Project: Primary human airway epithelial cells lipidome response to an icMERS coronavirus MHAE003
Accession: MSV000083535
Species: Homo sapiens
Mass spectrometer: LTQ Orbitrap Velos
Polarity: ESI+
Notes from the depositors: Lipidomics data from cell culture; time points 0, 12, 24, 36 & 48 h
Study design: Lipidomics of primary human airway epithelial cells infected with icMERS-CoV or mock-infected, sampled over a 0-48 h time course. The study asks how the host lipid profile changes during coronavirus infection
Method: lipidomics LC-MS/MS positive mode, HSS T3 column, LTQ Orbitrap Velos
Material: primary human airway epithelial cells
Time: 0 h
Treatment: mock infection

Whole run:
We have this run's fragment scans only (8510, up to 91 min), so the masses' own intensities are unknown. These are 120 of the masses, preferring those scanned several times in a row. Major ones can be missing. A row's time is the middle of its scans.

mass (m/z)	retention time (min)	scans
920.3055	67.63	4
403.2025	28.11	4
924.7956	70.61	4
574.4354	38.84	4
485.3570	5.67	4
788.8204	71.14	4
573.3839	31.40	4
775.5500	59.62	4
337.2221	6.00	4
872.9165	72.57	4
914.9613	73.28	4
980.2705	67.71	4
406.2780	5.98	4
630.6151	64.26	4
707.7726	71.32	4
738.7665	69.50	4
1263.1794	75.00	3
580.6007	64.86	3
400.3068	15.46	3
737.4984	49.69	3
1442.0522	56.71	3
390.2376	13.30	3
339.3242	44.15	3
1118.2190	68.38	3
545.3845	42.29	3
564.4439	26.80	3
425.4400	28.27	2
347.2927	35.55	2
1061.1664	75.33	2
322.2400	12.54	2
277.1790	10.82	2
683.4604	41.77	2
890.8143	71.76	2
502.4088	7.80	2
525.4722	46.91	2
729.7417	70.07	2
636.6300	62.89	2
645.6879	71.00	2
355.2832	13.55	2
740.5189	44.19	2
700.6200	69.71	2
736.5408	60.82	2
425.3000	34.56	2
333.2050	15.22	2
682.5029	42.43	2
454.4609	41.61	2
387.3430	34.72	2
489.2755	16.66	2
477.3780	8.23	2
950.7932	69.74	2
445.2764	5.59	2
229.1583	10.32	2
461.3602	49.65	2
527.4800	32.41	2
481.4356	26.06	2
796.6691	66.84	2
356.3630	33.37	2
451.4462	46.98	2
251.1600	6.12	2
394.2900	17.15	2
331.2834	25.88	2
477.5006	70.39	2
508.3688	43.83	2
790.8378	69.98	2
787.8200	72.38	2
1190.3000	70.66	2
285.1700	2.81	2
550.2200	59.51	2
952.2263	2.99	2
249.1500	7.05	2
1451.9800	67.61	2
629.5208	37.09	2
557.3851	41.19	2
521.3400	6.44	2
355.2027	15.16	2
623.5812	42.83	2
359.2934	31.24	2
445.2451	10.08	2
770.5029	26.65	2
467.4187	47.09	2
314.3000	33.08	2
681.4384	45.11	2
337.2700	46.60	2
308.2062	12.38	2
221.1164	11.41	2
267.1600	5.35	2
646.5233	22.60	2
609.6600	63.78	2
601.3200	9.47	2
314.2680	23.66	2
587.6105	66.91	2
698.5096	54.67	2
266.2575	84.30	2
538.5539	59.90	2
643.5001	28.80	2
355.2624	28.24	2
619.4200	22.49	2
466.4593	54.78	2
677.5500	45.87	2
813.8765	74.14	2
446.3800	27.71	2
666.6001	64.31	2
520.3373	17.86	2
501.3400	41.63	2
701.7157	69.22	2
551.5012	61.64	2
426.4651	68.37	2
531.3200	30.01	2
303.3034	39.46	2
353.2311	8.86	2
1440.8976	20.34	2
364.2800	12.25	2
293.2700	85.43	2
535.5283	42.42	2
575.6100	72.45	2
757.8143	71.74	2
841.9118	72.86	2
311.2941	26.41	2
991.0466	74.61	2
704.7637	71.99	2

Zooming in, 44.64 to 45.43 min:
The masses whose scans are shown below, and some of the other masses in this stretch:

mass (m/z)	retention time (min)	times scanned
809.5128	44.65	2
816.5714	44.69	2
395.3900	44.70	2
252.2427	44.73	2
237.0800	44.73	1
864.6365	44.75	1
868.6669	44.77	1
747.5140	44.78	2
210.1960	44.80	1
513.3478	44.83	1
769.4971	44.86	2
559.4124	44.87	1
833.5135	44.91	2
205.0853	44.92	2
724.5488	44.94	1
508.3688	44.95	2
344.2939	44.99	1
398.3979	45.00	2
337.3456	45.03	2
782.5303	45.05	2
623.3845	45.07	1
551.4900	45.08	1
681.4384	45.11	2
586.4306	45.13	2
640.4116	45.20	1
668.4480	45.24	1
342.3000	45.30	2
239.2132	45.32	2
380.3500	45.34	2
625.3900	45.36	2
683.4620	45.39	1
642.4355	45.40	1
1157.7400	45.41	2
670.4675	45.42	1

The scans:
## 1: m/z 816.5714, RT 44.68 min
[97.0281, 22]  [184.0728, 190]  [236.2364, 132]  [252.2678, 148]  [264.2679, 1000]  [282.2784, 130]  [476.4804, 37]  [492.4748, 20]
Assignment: Likely the lipid PC 36:3;O2 (C44H82NO10P, [M+H]+). A better scan would help confirm this. (p = 0.70).
Annotated peaks: 282.2784 C18H36NO+; 264.2679 C18H34N+; 252.2678 C17H34N+; 236.2364 C16H30N+; 184.0728 C5H15NO4P+

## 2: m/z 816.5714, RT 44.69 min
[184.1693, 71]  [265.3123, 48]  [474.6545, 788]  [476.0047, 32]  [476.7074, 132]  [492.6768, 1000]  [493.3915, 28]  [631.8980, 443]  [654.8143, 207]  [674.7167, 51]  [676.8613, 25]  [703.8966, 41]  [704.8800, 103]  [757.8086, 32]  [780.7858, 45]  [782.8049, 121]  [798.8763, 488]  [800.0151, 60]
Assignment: Best ion formula, uncertain: C44H83NO10P+. A better scan would help confirm this. Some main peaks are unassigned, so the spectrum may be mixed.

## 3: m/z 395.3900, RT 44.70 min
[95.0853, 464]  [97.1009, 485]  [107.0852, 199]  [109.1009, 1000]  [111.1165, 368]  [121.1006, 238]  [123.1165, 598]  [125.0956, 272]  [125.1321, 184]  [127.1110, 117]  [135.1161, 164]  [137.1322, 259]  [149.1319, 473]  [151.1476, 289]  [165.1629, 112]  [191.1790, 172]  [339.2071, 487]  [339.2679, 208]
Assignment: C26H51O2+; most likely C26H50O2 as [M+H]+. No structure assigned. (p = 0.76).
Annotated peaks: 191.1790 C14H23+; 165.1629 C12H21+; 151.1476 C11H19+; 149.1319 C11H17+; 137.1322 C10H17+; 135.1161 C10H15+; 127.1110 C8H15O+; 125.1321 C9H17+; 125.0956 C8H13O+; 123.1165 C9H15+; 121.1006 C9H13+; 111.1165 C8H15+; 109.1009 C8H13+; 107.0852 C8H11+; 97.1009 C7H13+; 95.0853 C7H11+

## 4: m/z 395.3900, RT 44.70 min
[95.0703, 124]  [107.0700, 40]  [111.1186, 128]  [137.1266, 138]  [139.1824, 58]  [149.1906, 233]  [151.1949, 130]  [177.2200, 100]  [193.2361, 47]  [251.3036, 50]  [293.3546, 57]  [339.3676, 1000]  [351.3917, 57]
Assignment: Composition C26H51O2+; not identified further. A better scan would help confirm this. Some main peaks are unassigned, so the spectrum may be mixed.

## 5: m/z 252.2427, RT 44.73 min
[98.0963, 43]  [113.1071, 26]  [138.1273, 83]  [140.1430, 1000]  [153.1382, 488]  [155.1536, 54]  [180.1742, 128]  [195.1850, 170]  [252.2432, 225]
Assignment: C15H30N3+; most likely C15H29N3 as [M+H]+. No structure assigned. (p = 0.98).
Annotated peaks: 252.2432 C15H30N3+ (precursor); 195.1850 C12H23N2+; 180.1742 C12H22N+; 155.1536 C9H19N2+; 153.1382 C9H17N2+; 140.1430 C9H18N+; 138.1273 C9H16N+; 98.0963 C6H12N+

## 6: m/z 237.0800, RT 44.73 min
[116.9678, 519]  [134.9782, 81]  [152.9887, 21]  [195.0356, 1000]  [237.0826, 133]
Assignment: Reads as inorganic or metal-containing ion. (p = 0.93)

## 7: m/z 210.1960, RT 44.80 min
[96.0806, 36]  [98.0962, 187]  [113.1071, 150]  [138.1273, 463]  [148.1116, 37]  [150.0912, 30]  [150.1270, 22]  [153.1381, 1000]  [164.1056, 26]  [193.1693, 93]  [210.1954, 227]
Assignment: C12H24N3+; most likely C12H23N3 as [M+H]+. No structure assigned. (p = 0.85).
Annotated peaks: 210.1954 C12H24N3+ (precursor); 193.1693 C12H21N2+; 153.1381 C9H17N2+; 138.1273 C9H16N+; 113.1071 C6H13N2+; 98.0962 C6H12N+

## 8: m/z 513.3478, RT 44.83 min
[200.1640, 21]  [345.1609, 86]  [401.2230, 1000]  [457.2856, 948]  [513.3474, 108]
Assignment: Best ion formula, uncertain: C32H50O3P+. (p = 0.72).
Structure candidates for C32H49O3P [M+H]+, most likely first: CC(C)COp1oc2c(C(C)(C)C)cc(C(C)(C)C)cc2c2cc(C(C)(C)C)cc(C(C)(C)C)c2o1 12%; CCCCOp1oc2c(C(C)(C)C)cc(C(C)(C)C)cc2c2cc(C(C)(C)C)cc(C(C)(C)C)c2o1 (in silico) 8%; CC(C)COp1oc2c(CC(C)C)cc(CC(C)C)cc2c2cc(CC(C)C)cc(CC(C)C)c2o1 4%; none of these 76%
Annotated peaks: 513.3474 C32H50O3P+ (precursor); 457.2856 C28H42O3P+; 401.2230 C24H34O3P+; 345.1609 C20H26O3P+

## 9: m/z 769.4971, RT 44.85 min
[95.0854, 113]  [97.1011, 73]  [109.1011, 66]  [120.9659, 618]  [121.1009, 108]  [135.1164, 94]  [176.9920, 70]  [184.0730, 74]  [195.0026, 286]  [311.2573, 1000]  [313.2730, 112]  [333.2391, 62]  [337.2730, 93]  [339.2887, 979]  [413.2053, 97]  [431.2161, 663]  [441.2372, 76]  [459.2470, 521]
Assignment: Best ion formula, uncertain: C40H75NaO10P+. (p = 0.69). Class: Glycerophospholipids.
Annotated peaks: 339.2887 C21H39O3+; 333.2391 C19H34NaO3+; 313.2730 C19H37O3+; 311.2573 C19H35O3+; 195.0026 C3H9NaO6P+; 176.9920 C3H7NaO5P+; 135.1164 C10H15+; 121.1009 C9H13+; 109.1011 C8H13+; 97.1011 C7H13+; 95.0854 C7H11+

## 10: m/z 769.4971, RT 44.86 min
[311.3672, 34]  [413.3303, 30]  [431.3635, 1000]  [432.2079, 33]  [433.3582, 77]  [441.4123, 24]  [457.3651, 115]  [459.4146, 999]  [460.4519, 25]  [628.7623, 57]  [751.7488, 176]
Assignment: Best ion formula, uncertain: C40H75NaO10P+. This ion alone may not settle the call. (p = 0.67).
Annotated peaks: 459.4146 C29H56NaO2+; 431.3635 C25H52O3P+

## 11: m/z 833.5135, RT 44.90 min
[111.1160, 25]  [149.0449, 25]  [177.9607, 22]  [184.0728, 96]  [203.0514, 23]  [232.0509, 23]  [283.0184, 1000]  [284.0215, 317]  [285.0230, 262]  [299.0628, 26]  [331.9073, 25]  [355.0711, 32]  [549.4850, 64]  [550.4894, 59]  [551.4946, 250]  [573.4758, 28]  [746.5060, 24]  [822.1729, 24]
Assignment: Best ion formula, uncertain: C41H79NaO13P+. (p = 0.54). Class: Glycerophospholipids.
Annotated peaks: 283.0184 C6H13NaO9P+

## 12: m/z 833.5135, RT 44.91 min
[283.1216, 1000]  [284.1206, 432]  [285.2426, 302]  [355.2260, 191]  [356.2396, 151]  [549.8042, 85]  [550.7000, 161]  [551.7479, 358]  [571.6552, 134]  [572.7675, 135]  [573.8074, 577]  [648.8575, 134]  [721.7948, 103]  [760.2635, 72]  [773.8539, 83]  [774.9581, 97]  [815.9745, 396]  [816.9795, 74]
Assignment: Best ion formula, uncertain: C43H78O13P+. Some main peaks are unassigned, so the spectrum may be mixed.

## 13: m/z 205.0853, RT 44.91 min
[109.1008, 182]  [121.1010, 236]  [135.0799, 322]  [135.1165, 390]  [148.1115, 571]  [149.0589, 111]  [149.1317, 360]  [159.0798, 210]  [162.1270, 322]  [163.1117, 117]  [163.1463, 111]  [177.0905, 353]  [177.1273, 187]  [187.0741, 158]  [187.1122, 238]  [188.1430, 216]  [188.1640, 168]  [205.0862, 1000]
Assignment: Best ion formula, uncertain: C12H13O3+. A better scan would help confirm this.

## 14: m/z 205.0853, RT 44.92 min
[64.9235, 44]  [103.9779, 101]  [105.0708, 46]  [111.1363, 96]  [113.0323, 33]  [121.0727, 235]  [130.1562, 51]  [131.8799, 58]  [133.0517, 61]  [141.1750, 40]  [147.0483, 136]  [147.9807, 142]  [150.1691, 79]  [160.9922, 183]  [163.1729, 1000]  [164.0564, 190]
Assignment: Best ion formula, uncertain: C12H13O3+. A better scan would help confirm this. Some main peaks are unassigned, so the spectrum may be mixed.

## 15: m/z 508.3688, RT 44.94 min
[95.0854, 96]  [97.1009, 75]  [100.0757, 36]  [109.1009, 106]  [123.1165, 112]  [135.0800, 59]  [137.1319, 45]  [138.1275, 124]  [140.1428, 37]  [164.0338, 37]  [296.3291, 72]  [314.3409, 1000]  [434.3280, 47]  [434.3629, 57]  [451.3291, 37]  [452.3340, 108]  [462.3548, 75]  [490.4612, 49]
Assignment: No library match. No formula scored well. Small ions: 138.1275 C9H16N+, 123.1165 C9H15+, 109.1009 C8H13+, 97.1009 C7H13+, 95.0854 C7H11+.

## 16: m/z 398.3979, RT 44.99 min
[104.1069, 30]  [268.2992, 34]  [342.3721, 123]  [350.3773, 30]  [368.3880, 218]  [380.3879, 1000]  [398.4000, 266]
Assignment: C25H52NO2+; most likely C25H51NO2 as [M+H]+. No structure assigned. (p = 0.90).
Annotated peaks: 398.4000 C25H52NO2+ (precursor); 380.3879 C25H50NO+; 368.3880 C24H50NO+; 342.3721 C22H48NO+

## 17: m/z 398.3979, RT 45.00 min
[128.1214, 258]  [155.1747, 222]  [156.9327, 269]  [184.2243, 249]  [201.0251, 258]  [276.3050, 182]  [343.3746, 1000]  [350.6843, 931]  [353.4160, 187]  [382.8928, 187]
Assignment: Best ion formula, uncertain: C25H52NO2+. Some main peaks are unassigned, so the spectrum may be mixed.

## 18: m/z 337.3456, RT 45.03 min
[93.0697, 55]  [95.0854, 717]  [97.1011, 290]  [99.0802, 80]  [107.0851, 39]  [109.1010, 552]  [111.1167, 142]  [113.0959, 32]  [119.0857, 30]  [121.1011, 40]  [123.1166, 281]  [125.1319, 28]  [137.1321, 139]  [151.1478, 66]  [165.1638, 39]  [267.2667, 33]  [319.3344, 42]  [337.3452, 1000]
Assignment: Composition C23H45O+; not identified further. (p = 0.97).
Annotated peaks: 337.3452 C23H45O+ (precursor); 319.3344 C23H43+; 267.2667 C18H35O+; 165.1638 C12H21+; 151.1478 C11H19+; 137.1321 C10H17+; 123.1166 C9H15+; 121.1011 C9H13+; 113.0959 C7H13O+; 111.1167 C8H15+; 109.1010 C8H13+; 107.0851 C8H11+; 99.0802 C6H11O+; 97.1011 C7H13+; 95.0854 C7H11+; 93.0697 C7H9+

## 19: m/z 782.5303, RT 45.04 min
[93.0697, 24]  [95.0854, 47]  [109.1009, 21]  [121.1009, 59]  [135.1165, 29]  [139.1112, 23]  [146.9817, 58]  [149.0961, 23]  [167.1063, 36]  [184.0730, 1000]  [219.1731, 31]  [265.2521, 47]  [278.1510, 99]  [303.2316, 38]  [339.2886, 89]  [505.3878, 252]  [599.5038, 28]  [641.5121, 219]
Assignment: Best ion formula, uncertain: C43H77NO9P+. (p = 0.88). Class: Glycerophospholipids.
Annotated peaks: 641.5121 C41H69O5+; 505.3878 C31H53O5+; 339.2886 C21H39O3+; 278.1510 C12H25NO4P+; 265.2521 C18H33O+; 184.0730 C5H15NO4P+; 121.1009 C9H13+; 95.0854 C7H11+

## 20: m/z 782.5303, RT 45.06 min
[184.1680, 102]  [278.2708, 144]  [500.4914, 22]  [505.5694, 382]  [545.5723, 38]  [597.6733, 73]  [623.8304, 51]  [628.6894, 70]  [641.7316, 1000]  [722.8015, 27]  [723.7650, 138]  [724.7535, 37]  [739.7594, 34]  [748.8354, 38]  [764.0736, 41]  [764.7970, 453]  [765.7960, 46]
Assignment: Best ion formula, uncertain: C43H77NO9P+. A better scan would help confirm this. Some main peaks are unassigned, so the spectrum may be mixed.

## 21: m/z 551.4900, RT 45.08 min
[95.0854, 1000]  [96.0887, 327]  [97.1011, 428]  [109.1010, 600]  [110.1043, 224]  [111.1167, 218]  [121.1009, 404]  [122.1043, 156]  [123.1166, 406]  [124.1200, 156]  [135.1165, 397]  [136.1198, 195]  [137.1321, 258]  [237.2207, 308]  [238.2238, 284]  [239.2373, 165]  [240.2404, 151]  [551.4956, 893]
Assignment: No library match. No formula scored well. Small ions: 137.1321 C10H17+, 135.1165 C10H15+, 123.1166 C9H15+, 121.1009 C9H13+, 111.1167 C8H15+, 109.1010 C8H13+, 97.1011 C7H13+, 95.0854 C7H11+.

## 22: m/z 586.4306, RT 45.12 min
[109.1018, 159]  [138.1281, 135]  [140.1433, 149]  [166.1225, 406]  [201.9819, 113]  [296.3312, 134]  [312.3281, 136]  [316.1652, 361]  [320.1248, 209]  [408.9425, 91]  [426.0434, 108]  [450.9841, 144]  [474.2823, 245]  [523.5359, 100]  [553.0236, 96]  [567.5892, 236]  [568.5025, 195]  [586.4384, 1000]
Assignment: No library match. No formula scored well. Small ions: 140.1433 C9H18N+, 138.1281 C9H16N+, 109.1018 C8H13+.

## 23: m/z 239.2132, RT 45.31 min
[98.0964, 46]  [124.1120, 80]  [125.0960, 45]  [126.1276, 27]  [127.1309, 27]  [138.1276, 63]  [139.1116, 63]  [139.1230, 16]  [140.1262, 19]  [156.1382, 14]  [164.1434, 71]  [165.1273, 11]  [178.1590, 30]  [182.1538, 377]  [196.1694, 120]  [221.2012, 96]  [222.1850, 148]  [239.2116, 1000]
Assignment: C14H27N2O+; most likely C14H26N2O as [M+H]+. No structure assigned. (p = 0.72).
Annotated peaks: 239.2116 C14H27N2O+ (precursor); 222.1850 C14H24NO+; 221.2012 C14H25N2+; 196.1694 C12H22NO+; 182.1538 C11H20NO+; 178.1590 C12H20N+; 164.1434 C11H18N+; 139.1230 C8H15N2+; 139.1116 C9H15O+; 138.1276 C9H16N+; 126.1276 C8H16N+; 125.0960 C8H13O+; 124.1120 C8H14N+; 98.0964 C6H12N+

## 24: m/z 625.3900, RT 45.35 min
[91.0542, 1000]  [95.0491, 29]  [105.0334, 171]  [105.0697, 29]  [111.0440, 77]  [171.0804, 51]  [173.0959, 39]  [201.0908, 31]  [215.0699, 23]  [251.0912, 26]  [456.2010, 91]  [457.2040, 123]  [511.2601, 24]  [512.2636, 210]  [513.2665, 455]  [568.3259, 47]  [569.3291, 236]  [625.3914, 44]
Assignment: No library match. Tentative formulas, best first: C34H57O10+, score 0.11. Mass differences fit C4H8 to 569.3291. Small ions: 91.0542 C7H7+. Commonly read as 91.0542 (benzyl or tropylium), though other structures fit.

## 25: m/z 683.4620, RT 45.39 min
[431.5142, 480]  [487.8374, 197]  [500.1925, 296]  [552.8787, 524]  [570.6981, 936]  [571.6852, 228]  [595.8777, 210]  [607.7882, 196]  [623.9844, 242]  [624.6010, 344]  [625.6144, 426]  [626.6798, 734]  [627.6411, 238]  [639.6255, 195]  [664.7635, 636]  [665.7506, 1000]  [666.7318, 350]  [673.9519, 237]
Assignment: Composition C40H63N2O7+; not identified further. This ion alone may not settle the call. Some main peaks are unassigned, so the spectrum may be mixed.

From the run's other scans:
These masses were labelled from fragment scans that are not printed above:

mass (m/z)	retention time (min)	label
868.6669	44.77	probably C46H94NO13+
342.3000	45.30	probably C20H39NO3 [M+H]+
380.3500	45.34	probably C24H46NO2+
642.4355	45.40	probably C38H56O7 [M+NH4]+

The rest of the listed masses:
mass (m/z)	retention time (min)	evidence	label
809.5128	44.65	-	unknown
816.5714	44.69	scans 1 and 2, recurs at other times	likely PC 36:3;O2, C44H82NO10P [M+H]+ (perhaps background, or a peak's tail)
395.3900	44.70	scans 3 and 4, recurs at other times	probably C26H50O2 [M+H]+ (perhaps background, or a peak's tail)
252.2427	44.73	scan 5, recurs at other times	probably C15H29N3 [M+H]+ (perhaps background, or a peak's tail)
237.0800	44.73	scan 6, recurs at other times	probably an inorganic or metal-containing ion (perhaps background, or a peak's tail)
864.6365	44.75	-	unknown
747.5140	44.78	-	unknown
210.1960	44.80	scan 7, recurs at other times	probably C12H23N3 [M+H]+ (perhaps background, or a peak's tail)
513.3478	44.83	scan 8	tentatively C32H50O3P+
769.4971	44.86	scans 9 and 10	tentatively C40H75NaO10P+
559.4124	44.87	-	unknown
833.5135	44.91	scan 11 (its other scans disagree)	tentatively C41H79NaO13P+
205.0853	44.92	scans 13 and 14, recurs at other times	tentatively C12H13O3+ (perhaps background, or a peak's tail)
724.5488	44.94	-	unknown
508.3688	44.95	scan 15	unknown
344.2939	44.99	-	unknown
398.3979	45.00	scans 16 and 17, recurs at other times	probably C25H51NO2 [M+H]+ (perhaps background, or a peak's tail)
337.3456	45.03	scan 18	C23H45O+
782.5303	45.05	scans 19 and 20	tentatively C43H77NO9P+
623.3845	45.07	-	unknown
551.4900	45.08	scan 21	unknown
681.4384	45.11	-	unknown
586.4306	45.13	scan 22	unknown
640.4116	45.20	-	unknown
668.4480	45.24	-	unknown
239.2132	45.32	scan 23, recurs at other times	probably C14H26N2O [M+H]+ (perhaps background, or a peak's tail)
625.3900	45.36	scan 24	unknown
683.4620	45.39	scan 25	probably C40H63N2O7+ (the spectrum may be mixed)
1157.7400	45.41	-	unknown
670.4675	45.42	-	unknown